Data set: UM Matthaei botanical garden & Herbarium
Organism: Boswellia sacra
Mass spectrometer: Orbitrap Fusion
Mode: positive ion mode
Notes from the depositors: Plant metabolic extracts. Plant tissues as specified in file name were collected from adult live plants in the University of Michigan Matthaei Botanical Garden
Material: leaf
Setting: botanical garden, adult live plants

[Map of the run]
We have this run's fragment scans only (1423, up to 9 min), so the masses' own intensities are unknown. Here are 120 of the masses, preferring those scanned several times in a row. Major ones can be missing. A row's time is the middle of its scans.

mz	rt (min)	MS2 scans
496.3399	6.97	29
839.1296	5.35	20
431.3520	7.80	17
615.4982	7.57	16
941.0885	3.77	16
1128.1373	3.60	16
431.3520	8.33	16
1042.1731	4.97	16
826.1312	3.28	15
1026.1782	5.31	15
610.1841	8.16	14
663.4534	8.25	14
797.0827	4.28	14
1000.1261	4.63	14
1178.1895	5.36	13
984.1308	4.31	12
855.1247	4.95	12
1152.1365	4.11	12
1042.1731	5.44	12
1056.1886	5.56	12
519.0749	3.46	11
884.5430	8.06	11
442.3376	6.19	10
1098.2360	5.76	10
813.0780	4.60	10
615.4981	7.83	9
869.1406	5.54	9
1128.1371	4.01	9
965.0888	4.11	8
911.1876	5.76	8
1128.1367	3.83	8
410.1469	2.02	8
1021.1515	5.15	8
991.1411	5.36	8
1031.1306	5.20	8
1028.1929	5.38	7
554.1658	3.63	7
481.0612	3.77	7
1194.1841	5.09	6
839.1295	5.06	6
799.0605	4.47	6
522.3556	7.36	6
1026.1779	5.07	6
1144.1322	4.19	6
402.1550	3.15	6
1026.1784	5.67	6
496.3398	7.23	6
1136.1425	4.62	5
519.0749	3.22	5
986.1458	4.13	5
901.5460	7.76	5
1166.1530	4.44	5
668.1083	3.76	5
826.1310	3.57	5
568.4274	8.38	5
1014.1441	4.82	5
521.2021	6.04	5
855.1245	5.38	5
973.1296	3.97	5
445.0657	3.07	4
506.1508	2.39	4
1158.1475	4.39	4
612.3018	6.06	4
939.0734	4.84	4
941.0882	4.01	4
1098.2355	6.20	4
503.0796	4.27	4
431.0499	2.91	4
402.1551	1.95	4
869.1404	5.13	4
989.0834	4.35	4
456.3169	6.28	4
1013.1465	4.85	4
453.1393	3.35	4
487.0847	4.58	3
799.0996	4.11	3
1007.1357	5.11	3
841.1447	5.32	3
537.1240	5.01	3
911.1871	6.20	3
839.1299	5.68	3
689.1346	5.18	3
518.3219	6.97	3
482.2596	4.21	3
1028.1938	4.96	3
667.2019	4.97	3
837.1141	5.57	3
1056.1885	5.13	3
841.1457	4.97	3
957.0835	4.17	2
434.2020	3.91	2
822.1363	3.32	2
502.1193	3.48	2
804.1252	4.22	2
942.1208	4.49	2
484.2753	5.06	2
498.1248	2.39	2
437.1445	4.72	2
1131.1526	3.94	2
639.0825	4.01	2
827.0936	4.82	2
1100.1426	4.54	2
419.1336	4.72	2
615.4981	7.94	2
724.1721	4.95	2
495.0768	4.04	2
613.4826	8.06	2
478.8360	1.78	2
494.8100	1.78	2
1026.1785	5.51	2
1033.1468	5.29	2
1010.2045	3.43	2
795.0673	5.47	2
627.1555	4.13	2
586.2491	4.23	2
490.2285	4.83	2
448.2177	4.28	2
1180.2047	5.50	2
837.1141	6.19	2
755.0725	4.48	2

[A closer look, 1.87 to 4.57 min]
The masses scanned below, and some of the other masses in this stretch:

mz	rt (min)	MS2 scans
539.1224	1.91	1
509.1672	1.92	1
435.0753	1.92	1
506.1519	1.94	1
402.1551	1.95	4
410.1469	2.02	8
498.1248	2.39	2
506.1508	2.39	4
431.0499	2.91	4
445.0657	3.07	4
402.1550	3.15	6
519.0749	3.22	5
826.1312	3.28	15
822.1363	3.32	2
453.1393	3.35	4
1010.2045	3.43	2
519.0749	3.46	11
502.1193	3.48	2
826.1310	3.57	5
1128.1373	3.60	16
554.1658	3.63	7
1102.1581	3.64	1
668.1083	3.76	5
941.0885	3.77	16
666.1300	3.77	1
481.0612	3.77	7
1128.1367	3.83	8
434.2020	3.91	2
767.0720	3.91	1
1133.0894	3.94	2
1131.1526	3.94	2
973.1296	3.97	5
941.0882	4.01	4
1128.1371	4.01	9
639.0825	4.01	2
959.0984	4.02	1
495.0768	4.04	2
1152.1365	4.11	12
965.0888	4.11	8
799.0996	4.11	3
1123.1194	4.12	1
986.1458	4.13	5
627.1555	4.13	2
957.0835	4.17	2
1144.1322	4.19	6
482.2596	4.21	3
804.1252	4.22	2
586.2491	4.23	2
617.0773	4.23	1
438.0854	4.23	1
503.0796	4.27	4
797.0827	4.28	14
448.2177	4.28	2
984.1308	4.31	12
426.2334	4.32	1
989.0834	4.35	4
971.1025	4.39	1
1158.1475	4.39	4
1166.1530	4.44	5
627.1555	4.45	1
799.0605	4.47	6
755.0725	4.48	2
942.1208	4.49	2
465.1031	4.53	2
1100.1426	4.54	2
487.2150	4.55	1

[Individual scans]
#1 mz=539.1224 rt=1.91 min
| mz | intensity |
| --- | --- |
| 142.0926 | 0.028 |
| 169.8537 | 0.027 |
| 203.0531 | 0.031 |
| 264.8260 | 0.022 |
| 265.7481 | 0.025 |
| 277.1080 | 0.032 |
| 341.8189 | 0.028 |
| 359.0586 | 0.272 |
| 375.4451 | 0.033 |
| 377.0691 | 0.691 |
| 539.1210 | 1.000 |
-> Ion C18H28NaO17+, likely [M+Na]+ of C18H28O17; structure open. (p = 0.95).
Peak formulas, by exact mass:
  203.0531 C6H12NaO6+
  277.1080 C15H17O5+
  359.0586 C12H16NaO11+
  377.0691 C12H18NaO12+
  539.1210 precursor
Chance of each structure for C18H28O17 [M+Na]+:
  16% O=C(O)CC(O)(CC(=O)OCC1(OC2OC(CO)C(O)C(O)C2O)OC(CO)C(O)C1O)C(=O)O
  14% O=C(O)CC(O)(CC(=O)OCC1OC(OC2(CO)OC(CO)C(O)C2O)C(O)C(O)C1O)C(=O)O
  4% O=C(O)CC(O)(CC(=O)OC1C(O)C(CO)OC1(CO)OC1OC(CO)C(O)C(O)C1O)C(=O)O
  4% O=C(O)CC(O)(CC(=O)OC1C(OC2C(CO)OC(O)C(O)C2O)OC(CO)C(O)C1O)C(=O)O
  62% not listed

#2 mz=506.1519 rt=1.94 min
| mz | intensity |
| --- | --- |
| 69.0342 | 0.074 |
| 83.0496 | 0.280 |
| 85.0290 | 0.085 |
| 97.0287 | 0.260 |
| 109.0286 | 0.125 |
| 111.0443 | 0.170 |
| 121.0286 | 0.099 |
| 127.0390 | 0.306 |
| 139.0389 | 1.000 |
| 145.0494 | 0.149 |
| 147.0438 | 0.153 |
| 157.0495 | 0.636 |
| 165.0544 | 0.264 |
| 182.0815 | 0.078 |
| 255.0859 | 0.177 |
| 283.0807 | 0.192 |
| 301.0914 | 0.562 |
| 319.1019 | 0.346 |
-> Ion C20H28NO14+, likely [M+NH4]+ of C20H24O14; structure open. (p = 0.99).
Peak formulas, by exact mass:
  69.0342 C4H5O+
  83.0496 C5H7O+
  85.0290 C4H5O2+
  97.0287 C5H5O2+
  109.0286 C6H5O2+
  111.0443 C6H7O2+
  121.0286 C7H5O2+
  139.0389 C7H7O3+
  145.0494 C6H9O4+
  147.0438 C9H7O2+
  157.0495 C7H9O4+
  165.0544 C9H9O3+
  182.0815 C9H12NO3+
  255.0859 C12H15O6+
  283.0807 C13H15O7+
  301.0914 C13H17O8+
  319.1019 C13H19O9+

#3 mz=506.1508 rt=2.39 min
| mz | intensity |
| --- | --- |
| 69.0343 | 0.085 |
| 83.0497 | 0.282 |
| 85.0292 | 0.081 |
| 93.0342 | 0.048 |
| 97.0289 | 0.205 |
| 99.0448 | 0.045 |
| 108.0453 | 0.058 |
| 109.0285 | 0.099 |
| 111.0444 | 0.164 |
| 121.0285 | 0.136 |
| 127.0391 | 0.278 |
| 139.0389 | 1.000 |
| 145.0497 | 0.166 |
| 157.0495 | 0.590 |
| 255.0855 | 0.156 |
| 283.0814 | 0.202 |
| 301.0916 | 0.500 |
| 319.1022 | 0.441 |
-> The ion is C20H28NO14+. (p = 1.00).
Peak formulas, by exact mass:
  69.0343 C4H5O+
  83.0497 C5H7O+
  85.0292 C4H5O2+
  93.0342 C6H5O+
  97.0289 C5H5O2+
  99.0448 C5H7O2+
  109.0285 C6H5O2+
  111.0444 C6H7O2+
  121.0285 C7H5O2+
  139.0389 C7H7O3+
  145.0497 C6H9O4+
  157.0495 C7H9O4+
  255.0855 C12H15O6+
  283.0814 C13H15O7+
  301.0916 C13H17O8+
  319.1022 C13H19O9+

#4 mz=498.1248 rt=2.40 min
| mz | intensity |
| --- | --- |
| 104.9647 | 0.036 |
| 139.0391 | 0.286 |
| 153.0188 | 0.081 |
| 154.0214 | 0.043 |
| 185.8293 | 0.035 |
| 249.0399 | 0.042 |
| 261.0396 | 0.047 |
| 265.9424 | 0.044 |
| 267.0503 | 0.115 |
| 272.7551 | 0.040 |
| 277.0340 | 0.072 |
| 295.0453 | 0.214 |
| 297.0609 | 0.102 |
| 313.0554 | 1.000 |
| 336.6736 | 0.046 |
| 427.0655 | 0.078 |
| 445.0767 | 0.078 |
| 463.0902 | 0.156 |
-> Ion C21H24NO13+, likely [M+NH4]+ of C21H20O13; structure open. (p = 0.97). Class: Flavonoids.
Peak formulas, by exact mass:
  139.0391 C7H7O3+
  153.0188 C7H5O4+
  249.0399 C12H9O6+
  261.0396 C13H9O6+
  267.0503 C12H11O7+
  277.0340 C13H9O7+
  295.0453 C13H11O8+
  297.0609 C13H13O8+
  313.0554 C13H13O9+
  427.0655 C21H15O10+
  445.0767 C21H17O11+
  463.0902 C21H19O12+
Chance of each structure for C21H20O13 [M+NH4]+:
  49% O=C1OC(C(O)CO)C2(O)Oc3cc(O)c4c(c3C12O)OC(c1cc(O)c(O)c(O)c1)C(O)C4
  9% O=C1OC(C(O)COc2c(O)cc(O)c3c2OC(c2cc(O)c(O)c(O)c2)C(O)C3)C(O)=C1O
  42% not listed

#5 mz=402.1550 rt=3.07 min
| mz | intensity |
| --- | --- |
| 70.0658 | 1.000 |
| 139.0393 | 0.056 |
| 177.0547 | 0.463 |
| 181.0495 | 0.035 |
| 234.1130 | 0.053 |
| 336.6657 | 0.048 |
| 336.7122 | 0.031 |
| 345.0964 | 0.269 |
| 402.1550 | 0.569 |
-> Best ion formula, uncertain: C21H24NO7+. (p = 0.65).
Peak formulas, by exact mass:
  70.0658 C4H8N+
  139.0393 C7H7O3+
  177.0547 C10H9O3+
  234.1130 C13H16NO3+
  345.0964 C18H17O7+
  402.1550 precursor

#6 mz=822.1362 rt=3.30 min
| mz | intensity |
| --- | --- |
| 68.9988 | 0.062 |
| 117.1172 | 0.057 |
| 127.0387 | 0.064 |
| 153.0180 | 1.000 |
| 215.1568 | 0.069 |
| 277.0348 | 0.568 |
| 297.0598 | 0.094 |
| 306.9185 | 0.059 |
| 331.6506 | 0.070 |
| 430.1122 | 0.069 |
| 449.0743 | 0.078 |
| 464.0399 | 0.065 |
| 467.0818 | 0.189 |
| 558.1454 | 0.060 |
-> Ion C34H32NO23+, likely [M+NH4]+ of C34H28O23; structure open. (p = 0.95).
Peak formulas, by exact mass:
  153.0180 C7H5O4+
  277.0348 C13H9O7+
  297.0598 C13H13O8+
  430.1122 C21H20NO9+
  467.0818 C20H19O13+

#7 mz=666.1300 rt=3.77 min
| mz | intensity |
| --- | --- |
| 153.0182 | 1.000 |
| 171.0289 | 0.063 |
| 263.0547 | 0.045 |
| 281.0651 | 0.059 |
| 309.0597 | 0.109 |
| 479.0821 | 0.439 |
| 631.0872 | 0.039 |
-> The ion is C28H28NO18+. (p = 1.00).
Peak formulas, by exact mass:
  153.0182 C7H5O4+
  171.0289 C7H7O5+
  263.0547 C13H11O6+
  281.0651 C13H13O7+
  309.0597 C14H13O8+
  479.0821 C21H19O13+

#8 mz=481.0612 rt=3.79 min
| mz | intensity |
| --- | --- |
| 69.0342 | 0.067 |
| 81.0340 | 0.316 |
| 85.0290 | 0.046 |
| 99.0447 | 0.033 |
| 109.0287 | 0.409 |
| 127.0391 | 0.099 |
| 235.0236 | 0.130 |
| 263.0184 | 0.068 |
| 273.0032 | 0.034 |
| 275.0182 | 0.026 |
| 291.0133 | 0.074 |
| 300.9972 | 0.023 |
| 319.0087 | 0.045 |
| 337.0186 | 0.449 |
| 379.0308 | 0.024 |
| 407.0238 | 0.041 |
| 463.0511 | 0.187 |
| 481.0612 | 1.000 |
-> The ion is C20H17O14+. (p = 0.96). Class: Tannins.
Peak formulas, by exact mass:
  69.0342 C4H5O+
  81.0340 C5H5O+
  85.0290 C4H5O2+
  99.0447 C5H7O2+
  109.0287 C6H5O2+
  235.0236 C11H7O6+
  263.0184 C12H7O7+
  275.0182 C13H7O7+
  291.0133 C13H7O8+
  337.0186 C14H9O10+
  379.0308 C16H11O11+
  407.0238 C17H11O12+
  463.0511 C20H15O13+
  481.0612 precursor

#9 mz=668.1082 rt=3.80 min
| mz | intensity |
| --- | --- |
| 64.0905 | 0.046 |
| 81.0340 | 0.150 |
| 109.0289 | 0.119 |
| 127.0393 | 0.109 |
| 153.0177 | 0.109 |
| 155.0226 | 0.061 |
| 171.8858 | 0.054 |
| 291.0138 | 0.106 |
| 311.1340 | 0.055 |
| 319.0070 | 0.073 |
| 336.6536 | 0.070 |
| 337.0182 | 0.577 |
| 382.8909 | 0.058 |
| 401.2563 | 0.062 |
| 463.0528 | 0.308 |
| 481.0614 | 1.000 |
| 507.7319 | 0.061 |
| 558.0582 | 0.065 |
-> Ion C27H26NO19+, likely [M+NH4]+ of C27H22O19; structure open. (p = 0.92). Class: Tannins.
Peak formulas, by exact mass:
  81.0340 C5H5O+
  109.0289 C6H5O2+
  153.0177 C7H5O4+
  291.0138 C13H7O8+
  337.0182 C14H9O10+
  463.0528 C20H15O13+
  481.0614 C20H17O14+

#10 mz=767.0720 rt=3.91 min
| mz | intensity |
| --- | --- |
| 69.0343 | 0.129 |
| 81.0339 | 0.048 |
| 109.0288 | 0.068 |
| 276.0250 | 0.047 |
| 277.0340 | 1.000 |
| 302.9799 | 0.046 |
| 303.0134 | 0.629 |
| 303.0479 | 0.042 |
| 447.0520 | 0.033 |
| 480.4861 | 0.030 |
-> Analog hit: Pedunculagin | O=CC1OC(=O)c2cc(O)c(O)c(O)c2-c2c(cc(O)c(O)c2O)C(=O)OC1C1OC(=O)c2cc(O)c(O)c(O)c2-c2c(cc(O)c(O)c2O)C(=O)OCC1O | [M+H]+ | delta -18.0106 | -H2O. That gives C34H23O21+. The scaffold is a hypothesis.
Peak formulas, by exact mass:
  69.0343 C4H5O+
  81.0339 C5H5O+
  109.0288 C6H5O2+
  277.0340 C13H9O7+

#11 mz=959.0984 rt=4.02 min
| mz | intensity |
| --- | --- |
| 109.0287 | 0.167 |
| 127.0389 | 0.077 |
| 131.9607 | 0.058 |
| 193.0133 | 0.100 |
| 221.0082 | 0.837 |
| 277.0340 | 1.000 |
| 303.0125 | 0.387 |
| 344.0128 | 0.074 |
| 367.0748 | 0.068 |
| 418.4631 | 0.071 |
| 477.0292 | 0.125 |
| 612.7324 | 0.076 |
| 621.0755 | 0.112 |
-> The ion is C40H31O28+. (p = 0.96). Class: Tannins.
Peak formulas, by exact mass:
  109.0287 C6H5O2+
  193.0133 C9H5O5+
  277.0340 C13H9O7+
  477.0292 C20H13O14+
  621.0755 C26H21O18+

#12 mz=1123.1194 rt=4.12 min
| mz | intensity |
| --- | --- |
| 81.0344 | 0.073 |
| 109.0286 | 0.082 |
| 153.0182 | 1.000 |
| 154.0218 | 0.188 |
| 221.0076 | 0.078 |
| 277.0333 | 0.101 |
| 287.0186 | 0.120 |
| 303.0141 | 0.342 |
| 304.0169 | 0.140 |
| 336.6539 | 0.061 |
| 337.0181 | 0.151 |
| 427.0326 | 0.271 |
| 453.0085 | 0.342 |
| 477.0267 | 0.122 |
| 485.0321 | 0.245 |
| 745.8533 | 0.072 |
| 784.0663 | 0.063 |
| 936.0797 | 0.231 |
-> Fragments with one fitting formula: 109.0286 C6H5O2+, 81.0344 C5H5O+.

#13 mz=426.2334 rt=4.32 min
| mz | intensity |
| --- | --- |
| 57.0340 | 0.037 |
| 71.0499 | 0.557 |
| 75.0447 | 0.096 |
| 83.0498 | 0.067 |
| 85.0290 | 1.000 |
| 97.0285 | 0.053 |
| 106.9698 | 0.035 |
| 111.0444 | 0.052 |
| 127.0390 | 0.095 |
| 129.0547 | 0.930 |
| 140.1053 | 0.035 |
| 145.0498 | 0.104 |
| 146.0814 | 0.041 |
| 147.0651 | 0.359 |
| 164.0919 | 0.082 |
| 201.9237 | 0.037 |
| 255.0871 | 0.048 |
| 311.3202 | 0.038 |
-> Ion C18H36NO10+, likely [M+NH4]+ of C18H32O10; structure open. (p = 0.99). Class: Fatty Acyls.
Peak formulas, by exact mass:
  71.0499 C4H7O+
  75.0447 C3H7O2+
  83.0498 C5H7O+
  85.0290 C4H5O2+
  97.0285 C5H5O2+
  111.0444 C6H7O2+
  129.0547 C6H9O3+
  145.0498 C6H9O4+
  147.0651 C6H11O4+
  164.0919 C6H14NO4+
Chance of each structure for C18H32O10 [M+NH4]+:
  17% CCC=CCCOC1OC(COC2OC(C)C(O)C(O)C2O)C(O)C(O)C1O
  83% not listed

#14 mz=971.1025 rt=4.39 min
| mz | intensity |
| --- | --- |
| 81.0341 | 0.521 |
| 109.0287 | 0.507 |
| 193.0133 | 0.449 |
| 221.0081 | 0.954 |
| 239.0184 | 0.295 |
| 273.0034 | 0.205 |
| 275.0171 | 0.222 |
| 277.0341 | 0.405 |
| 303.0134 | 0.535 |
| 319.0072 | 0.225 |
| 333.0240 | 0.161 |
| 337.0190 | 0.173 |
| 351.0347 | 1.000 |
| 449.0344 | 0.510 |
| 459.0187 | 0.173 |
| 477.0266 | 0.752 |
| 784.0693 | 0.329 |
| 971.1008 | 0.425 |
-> [M+H]+ of C41H30O28; a weak lead is O=C(O)CC1(O)C(=O)OC2C3COC(=O)c4cc(O)c(O)c(O)c4-c4c(cc(O)c(O)c4O)C(=O)OC2C(OC(=O)c2cc(O)c(O)c4c2C1C(O)C(=O)O4)C(OC(=O)c1cc(O)c(O)c(O)c1)O3 or something close to it. (p = 0.50). Class: Tannins.
Peak formulas, by exact mass:
  81.0341 C5H5O+
  109.0287 C6H5O2+
  193.0133 C9H5O5+
  239.0184 C10H7O7+
  277.0341 C13H9O7+
  333.0240 C15H9O9+
  337.0190 C14H9O10+
  351.0347 C15H11O10+
  449.0344 C19H13O13+
  459.0187 C20H11O13+
  971.1008 precursor

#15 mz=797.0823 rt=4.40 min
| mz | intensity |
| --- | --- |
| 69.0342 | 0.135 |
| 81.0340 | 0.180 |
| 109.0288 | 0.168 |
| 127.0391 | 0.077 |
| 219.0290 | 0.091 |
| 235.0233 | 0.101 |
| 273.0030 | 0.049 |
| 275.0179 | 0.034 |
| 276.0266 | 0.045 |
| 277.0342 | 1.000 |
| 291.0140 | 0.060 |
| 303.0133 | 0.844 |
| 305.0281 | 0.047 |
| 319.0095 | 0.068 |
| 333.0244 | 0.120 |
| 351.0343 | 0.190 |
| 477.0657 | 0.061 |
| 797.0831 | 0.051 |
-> The ion is C35H25O22+. (p = 0.96). Class: Tannins.
Peak formulas, by exact mass:
  69.0342 C4H5O+
  81.0340 C5H5O+
  109.0288 C6H5O2+
  219.0290 C11H7O5+
  235.0233 C11H7O6+
  277.0342 C13H9O7+
  291.0140 C13H7O8+
  333.0244 C15H9O9+
  351.0343 C15H11O10+
  477.0657 C21H17O13+
  797.0831 precursor

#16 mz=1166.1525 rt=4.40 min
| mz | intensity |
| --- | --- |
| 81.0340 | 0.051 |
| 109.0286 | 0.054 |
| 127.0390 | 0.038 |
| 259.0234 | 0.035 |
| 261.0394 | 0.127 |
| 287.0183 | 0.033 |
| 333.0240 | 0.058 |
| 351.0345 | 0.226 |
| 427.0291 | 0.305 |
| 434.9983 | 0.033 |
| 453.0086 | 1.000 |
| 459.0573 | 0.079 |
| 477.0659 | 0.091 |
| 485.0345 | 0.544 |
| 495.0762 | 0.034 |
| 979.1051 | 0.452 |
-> Fragments with one fitting formula: 109.0286 C6H5O2+, 81.0340 C5H5O+.

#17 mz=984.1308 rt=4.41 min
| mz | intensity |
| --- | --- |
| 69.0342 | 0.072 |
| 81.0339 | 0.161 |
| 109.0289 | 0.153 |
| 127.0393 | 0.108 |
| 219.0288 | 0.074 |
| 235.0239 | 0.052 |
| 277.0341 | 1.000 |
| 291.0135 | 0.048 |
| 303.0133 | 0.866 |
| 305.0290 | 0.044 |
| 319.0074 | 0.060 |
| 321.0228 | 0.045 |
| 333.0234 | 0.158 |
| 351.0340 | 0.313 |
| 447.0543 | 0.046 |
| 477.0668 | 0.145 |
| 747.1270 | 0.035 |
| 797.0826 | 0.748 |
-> The ion is C42H34NO27+. (p = 0.98). Class: Tannins.
Peak formulas, by exact mass:
  69.0342 C4H5O+
  81.0339 C5H5O+
  109.0289 C6H5O2+
  219.0288 C11H7O5+
  235.0239 C11H7O6+
  277.0341 C13H9O7+
  291.0135 C13H7O8+
  305.0290 C14H9O8+
  333.0234 C15H9O9+
  351.0340 C15H11O10+
  477.0668 C21H17O13+
  797.0826 C35H25O22+
Chance of each structure for C42H30O27 [M+NH4]+:
  8% COC(=O)C(=O)CC1C(=O)OC2C3COC(=O)c4cc(O)c(O)c(O)c4-c4c(cc(O)c(O)c4O)C(=O)OC2C(OC(=O)c2cc(O)c(O)c4c2C1C(=O)O4)C(OC(=O)c1cc(O)c(O)c(O)c1)O3
  4% COC(=O)C1(O)C(=O)C2=C3C(=O)OC(C2O)C(C2OC(=O)c4cc(O)c(O)c(O)c4-c4c(cc(O)c(O)c4O)C(=O)OCC2OC(=O)c2cc(O)c(O)c(O)c2)OC(=O)c2cc(O)c(O)c(O)c2C31
  88% not listed

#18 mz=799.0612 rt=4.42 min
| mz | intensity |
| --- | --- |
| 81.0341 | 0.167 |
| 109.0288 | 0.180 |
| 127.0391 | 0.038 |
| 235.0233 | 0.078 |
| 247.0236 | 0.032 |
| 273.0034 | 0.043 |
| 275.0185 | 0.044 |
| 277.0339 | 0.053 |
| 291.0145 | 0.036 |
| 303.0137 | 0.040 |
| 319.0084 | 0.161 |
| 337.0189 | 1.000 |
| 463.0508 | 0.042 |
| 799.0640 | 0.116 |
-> Ion C34H23O23+, likely [M+H]+ of C34H22O23; structure open. (p = 0.86). Class: Tannins.
Peak formulas, by exact mass:
  81.0341 C5H5O+
  109.0288 C6H5O2+
  235.0233 C11H7O6+
  275.0185 C13H7O7+
  277.0339 C13H9O7+
  337.0189 C14H9O10+
  463.0508 C20H15O13+
  799.0640 precursor

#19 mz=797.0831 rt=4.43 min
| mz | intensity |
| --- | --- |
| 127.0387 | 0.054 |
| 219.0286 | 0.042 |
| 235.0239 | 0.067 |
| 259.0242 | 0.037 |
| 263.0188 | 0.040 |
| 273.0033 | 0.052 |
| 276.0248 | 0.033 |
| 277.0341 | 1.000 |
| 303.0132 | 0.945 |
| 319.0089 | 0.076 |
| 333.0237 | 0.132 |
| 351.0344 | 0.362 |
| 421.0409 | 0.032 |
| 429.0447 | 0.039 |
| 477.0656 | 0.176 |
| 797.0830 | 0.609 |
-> The ion is C35H25O22+. (p = 0.96). Class: Tannins.
Peak formulas, by exact mass:
  219.0286 C11H7O5+
  235.0239 C11H7O6+
  263.0188 C12H7O7+
  277.0341 C13H9O7+
  333.0237 C15H9O9+
  351.0344 C15H11O10+
  477.0656 C21H17O13+
  797.0830 precursor

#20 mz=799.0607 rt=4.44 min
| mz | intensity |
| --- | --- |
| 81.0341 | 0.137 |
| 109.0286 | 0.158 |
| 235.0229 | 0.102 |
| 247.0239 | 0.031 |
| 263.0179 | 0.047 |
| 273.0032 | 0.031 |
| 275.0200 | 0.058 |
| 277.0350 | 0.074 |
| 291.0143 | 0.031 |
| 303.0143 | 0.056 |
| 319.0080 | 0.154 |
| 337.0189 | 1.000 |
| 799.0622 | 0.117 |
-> The ion is C34H23O23+. (p = 0.98). Class: Tannins.
Peak formulas, by exact mass:
  81.0341 C5H5O+
  109.0286 C6H5O2+
  235.0229 C11H7O6+
  263.0179 C12H7O7+
  275.0200 C13H7O7+
  277.0350 C13H9O7+
  337.0189 C14H9O10+
  799.0622 precursor

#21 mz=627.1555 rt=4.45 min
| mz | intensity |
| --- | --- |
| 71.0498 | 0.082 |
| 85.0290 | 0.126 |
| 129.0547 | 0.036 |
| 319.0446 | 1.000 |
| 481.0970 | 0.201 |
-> [M+H]+ of C27H30O17; a weak lead is CC1OC(Oc2c(-c3cc(O)c(O)c(O)c3)oc3cc(OC4OC(CO)C(O)C(O)C4O)cc(O)c3c2=O)C(O)C(O)C1O or something close to it. (p = 0.51). Class: Flavonoids.
Peak formulas, by exact mass:
  71.0498 C4H7O+
  85.0290 C4H5O2+
  319.0446 C15H11O8+
  481.0970 C21H21O13+

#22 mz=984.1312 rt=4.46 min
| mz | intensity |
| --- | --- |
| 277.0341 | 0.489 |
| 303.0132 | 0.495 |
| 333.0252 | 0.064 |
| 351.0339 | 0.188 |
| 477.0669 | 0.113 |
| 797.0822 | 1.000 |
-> The ion is C42H34NO27+. (p = 0.98). Class: Tannins.
Peak formulas, by exact mass:
  277.0341 C13H9O7+
  333.0252 C15H9O9+
  351.0339 C15H11O10+
  477.0669 C21H17O13+
  797.0822 C35H25O22+
Chance of each structure for C42H30O27 [M+NH4]+:
  8% COC(=O)C(=O)CC1C(=O)OC2C3COC(=O)c4cc(O)c(O)c(O)c4-c4c(cc(O)c(O)c4O)C(=O)OC2C(OC(=O)c2cc(O)c(O)c4c2C1C(=O)O4)C(OC(=O)c1cc(O)c(O)c(O)c1)O3
  4% COC(=O)C1(O)C(=O)C2=C3C(=O)OC(C2O)C(C2OC(=O)c4cc(O)c(O)c(O)c4-c4c(cc(O)c(O)c4O)C(=O)OCC2OC(=O)c2cc(O)c(O)c(O)c2)OC(=O)c2cc(O)c(O)c(O)c2C31
  88% not listed

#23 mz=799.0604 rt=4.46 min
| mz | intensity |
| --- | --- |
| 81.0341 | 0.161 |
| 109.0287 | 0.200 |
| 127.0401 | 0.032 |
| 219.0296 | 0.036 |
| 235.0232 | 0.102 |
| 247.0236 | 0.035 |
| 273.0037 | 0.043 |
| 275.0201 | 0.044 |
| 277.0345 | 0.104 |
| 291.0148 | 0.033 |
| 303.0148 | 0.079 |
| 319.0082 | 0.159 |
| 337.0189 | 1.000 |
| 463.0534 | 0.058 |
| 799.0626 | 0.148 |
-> Ion C34H23O23+, likely [M+H]+ of C34H22O23; structure open. (p = 0.86). Class: Tannins.
Peak formulas, by exact mass:
  81.0341 C5H5O+
  109.0287 C6H5O2+
  235.0232 C11H7O6+
  275.0201 C13H7O7+
  277.0345 C13H9O7+
  337.0189 C14H9O10+
  463.0534 C20H15O13+
  799.0626 precursor

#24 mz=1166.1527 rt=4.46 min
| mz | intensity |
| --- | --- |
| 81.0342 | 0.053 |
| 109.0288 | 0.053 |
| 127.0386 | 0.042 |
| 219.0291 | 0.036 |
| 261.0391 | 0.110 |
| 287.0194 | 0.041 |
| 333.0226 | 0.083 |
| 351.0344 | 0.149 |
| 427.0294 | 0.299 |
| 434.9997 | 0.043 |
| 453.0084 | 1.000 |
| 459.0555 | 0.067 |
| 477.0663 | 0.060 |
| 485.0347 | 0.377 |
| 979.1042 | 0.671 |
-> Fragments with one fitting formula: 109.0288 C6H5O2+, 81.0342 C5H5O+.

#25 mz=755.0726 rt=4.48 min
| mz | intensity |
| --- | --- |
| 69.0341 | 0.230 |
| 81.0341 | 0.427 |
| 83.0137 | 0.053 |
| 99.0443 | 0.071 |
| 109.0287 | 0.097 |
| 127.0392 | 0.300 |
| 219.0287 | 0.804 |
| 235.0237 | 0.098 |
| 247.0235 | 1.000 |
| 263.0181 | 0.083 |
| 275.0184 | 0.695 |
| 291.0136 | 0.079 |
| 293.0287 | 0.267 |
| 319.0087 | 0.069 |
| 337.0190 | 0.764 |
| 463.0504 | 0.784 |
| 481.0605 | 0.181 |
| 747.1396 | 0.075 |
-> Ranked ion formulas (unconfirmed): C33H23O21+, score 0.89. The first would be C33H22O21 as [M+H]+. Under C33H23O21+: fragment formulas: 463.0504 C20H15O13+, 337.0190 C14H9O10+, 293.0287 C13H9O8+, 291.0136 C13H7O8+, 275.0184 C13H7O7+, 263.0181 C12H7O7+, 247.0235 C12H7O6+, 235.0237 C11H7O6+, 219.0287 C11H7O5+, 109.0287 C6H5O2+, 99.0443 C5H7O2+, 83.0137 C4H3O2+, 81.0341 C5H5O+, 69.0341 C4H5O+.

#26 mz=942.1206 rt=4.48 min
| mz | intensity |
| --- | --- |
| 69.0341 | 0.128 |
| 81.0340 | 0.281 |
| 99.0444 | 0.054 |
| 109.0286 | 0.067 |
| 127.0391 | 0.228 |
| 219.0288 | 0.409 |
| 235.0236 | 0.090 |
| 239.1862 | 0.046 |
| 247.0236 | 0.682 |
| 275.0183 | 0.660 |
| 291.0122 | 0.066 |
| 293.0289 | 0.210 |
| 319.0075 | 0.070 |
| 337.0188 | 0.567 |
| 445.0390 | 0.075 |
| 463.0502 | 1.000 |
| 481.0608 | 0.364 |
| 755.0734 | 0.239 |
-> The ion is C40H32NO26+. (p = 0.92). Class: Tannins.
Peak formulas, by exact mass:
  69.0341 C4H5O+
  81.0340 C5H5O+
  99.0444 C5H7O2+
  109.0286 C6H5O2+
  219.0288 C11H7O5+
  235.0236 C11H7O6+
  247.0236 C12H7O6+
  275.0183 C13H7O7+
  293.0289 C13H9O8+
  337.0188 C14H9O10+
  445.0390 C20H13O12+
  463.0502 C20H15O13+
  481.0608 C20H17O14+
  755.0734 C33H23O21+

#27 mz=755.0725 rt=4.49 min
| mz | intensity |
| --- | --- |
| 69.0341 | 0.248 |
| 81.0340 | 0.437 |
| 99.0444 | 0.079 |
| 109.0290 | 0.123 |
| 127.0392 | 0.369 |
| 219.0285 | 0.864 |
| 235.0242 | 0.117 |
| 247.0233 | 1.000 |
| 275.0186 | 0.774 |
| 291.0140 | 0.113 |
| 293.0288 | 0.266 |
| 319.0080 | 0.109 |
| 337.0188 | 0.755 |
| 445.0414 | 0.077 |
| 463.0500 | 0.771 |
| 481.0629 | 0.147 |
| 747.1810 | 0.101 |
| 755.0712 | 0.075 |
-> Formula only (level 4): ion C33H23O21+; adduct uncertain.
Peak formulas, by exact mass:
  69.0341 C4H5O+
  81.0340 C5H5O+
  99.0444 C5H7O2+
  109.0290 C6H5O2+
  219.0285 C11H7O5+
  235.0242 C11H7O6+
  247.0233 C12H7O6+
  275.0186 C13H7O7+
  291.0140 C13H7O8+
  293.0288 C13H9O8+
  337.0188 C14H9O10+
  445.0414 C20H13O12+
  463.0500 C20H15O13+
  755.0712 precursor

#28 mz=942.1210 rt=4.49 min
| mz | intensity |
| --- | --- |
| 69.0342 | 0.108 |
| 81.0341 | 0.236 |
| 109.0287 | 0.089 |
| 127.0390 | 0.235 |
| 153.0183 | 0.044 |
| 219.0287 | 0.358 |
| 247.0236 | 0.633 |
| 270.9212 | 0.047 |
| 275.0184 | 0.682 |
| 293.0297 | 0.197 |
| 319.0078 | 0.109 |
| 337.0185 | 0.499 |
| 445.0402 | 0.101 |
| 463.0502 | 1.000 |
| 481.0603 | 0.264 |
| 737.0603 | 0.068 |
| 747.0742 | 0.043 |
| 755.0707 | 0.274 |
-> The ion is C40H32NO26+. (p = 0.92). Class: Tannins.
Peak formulas, by exact mass:
  69.0342 C4H5O+
  81.0341 C5H5O+
  109.0287 C6H5O2+
  153.0183 C7H5O4+
  219.0287 C11H7O5+
  247.0236 C12H7O6+
  275.0184 C13H7O7+
  293.0297 C13H9O8+
  337.0185 C14H9O10+
  445.0402 C20H13O12+
  463.0502 C20H15O13+
  481.0603 C20H17O14+
  737.0603 C33H21O20+
  755.0707 C33H23O21+

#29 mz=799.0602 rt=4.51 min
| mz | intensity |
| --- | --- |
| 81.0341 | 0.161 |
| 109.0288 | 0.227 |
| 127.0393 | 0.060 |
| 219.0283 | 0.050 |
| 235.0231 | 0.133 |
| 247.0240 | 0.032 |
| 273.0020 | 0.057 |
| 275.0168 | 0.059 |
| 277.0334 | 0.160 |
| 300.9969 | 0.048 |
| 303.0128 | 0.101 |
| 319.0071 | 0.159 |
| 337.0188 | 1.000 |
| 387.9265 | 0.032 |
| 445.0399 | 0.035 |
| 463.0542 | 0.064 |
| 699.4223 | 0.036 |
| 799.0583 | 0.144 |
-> Ion C34H23O23+, likely [M+H]+ of C34H22O23; structure open. (p = 0.85). Class: Tannins.
Peak formulas, by exact mass:
  81.0341 C5H5O+
  109.0288 C6H5O2+
  219.0283 C11H7O5+
  235.0231 C11H7O6+
  277.0334 C13H9O7+
  337.0188 C14H9O10+
  799.0583 precursor

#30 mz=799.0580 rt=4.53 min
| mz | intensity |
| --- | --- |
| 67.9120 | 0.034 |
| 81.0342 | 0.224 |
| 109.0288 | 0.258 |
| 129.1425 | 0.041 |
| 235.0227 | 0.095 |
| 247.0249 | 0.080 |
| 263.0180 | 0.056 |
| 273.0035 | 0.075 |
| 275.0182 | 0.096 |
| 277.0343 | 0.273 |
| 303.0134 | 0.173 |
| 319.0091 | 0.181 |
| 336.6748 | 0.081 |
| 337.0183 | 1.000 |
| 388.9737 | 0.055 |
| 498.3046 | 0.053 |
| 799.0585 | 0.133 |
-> Ion C34H23O23+, likely [M+H]+ of C34H22O23; structure open. (p = 0.84). Class: Tannins.
Peak formulas, by exact mass:
  81.0342 C5H5O+
  109.0288 C6H5O2+
  247.0249 C12H7O6+
  263.0180 C12H7O7+
  275.0182 C13H7O7+
  277.0343 C13H9O7+
  337.0183 C14H9O10+
  799.0585 precursor

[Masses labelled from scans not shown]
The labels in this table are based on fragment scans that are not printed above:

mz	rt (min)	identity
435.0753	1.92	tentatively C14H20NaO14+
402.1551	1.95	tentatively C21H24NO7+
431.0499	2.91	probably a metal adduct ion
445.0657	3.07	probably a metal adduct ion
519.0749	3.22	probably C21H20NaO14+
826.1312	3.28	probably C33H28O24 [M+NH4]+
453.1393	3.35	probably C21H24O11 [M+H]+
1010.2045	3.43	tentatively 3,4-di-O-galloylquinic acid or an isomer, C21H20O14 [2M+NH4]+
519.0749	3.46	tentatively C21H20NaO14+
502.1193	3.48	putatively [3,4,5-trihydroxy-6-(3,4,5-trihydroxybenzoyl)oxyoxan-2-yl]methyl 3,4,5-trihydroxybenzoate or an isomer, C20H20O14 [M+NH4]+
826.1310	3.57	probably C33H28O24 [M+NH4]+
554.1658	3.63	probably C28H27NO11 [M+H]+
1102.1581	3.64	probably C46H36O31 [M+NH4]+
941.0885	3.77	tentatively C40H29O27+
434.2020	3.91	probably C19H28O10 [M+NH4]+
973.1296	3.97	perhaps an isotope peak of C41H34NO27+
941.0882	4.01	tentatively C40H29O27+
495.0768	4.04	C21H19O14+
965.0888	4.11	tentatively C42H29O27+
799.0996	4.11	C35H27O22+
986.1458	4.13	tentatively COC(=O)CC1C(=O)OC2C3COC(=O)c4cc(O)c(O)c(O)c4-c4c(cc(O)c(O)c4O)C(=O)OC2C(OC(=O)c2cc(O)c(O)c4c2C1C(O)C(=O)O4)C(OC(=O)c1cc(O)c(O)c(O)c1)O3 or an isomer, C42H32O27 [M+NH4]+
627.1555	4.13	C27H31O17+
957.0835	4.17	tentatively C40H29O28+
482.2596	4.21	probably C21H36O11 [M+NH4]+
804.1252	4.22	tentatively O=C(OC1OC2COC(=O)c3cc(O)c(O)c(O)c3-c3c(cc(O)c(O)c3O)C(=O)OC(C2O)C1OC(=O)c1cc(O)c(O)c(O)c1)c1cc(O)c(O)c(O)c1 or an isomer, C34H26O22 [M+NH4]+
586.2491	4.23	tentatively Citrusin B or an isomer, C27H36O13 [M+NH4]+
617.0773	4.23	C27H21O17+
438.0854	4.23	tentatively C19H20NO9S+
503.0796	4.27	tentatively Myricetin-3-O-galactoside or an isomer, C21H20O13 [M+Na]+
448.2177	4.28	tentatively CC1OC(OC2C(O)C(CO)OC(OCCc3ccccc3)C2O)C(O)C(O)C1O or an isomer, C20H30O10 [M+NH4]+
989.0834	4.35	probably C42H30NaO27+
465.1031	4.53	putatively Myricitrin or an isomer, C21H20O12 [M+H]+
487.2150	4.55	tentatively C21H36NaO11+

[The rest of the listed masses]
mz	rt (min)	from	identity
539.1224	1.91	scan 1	probably C18H28O17 [M+Na]+
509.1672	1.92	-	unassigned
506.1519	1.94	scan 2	probably C20H24O14 [M+NH4]+
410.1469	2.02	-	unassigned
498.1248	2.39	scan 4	probably C21H20O13 [M+NH4]+
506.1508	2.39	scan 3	C20H28NO14+
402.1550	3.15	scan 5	tentatively C21H24NO7+
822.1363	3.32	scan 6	probably C34H28O23 [M+NH4]+
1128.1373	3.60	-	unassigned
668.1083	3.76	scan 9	probably C27H22O19 [M+NH4]+
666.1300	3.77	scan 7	C28H28NO18+
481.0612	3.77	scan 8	C20H17O14+
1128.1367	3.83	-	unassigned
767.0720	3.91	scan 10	C34H23O21+
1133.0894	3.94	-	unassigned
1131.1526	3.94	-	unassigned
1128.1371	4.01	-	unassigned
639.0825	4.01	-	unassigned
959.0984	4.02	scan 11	C40H31O28+
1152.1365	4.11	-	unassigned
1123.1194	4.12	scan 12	unassigned
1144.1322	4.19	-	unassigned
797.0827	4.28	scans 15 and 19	C35H25O22+
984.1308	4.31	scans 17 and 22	C42H34NO27+
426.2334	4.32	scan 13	probably C18H32O10 [M+NH4]+
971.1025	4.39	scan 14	tentatively O=C(O)CC1(O)C(=O)OC2C3COC(=O)c4cc(O)c(O)c(O)c4-c4c(cc(O)c(O)c4O)C(=O)OC2C(OC(=O)c2cc(O)c(O)c4c2C1C(O)C(=O)O4)C(OC(=O)c1cc(O)c(O)c(O)c1)O3 or an isomer, C41H30O28 [M+H]+
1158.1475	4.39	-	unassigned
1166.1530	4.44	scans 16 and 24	unassigned
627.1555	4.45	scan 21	tentatively CC1OC(Oc2c(-c3cc(O)c(O)c(O)c3)oc3cc(OC4OC(CO)C(O)C(O)C4O)cc(O)c3c2=O)C(O)C(O)C1O or an isomer, C27H30O17 [M+H]+
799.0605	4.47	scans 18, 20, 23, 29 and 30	probably C34H22O23 [M+H]+
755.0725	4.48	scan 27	C33H23O21+
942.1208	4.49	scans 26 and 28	C40H32NO26+
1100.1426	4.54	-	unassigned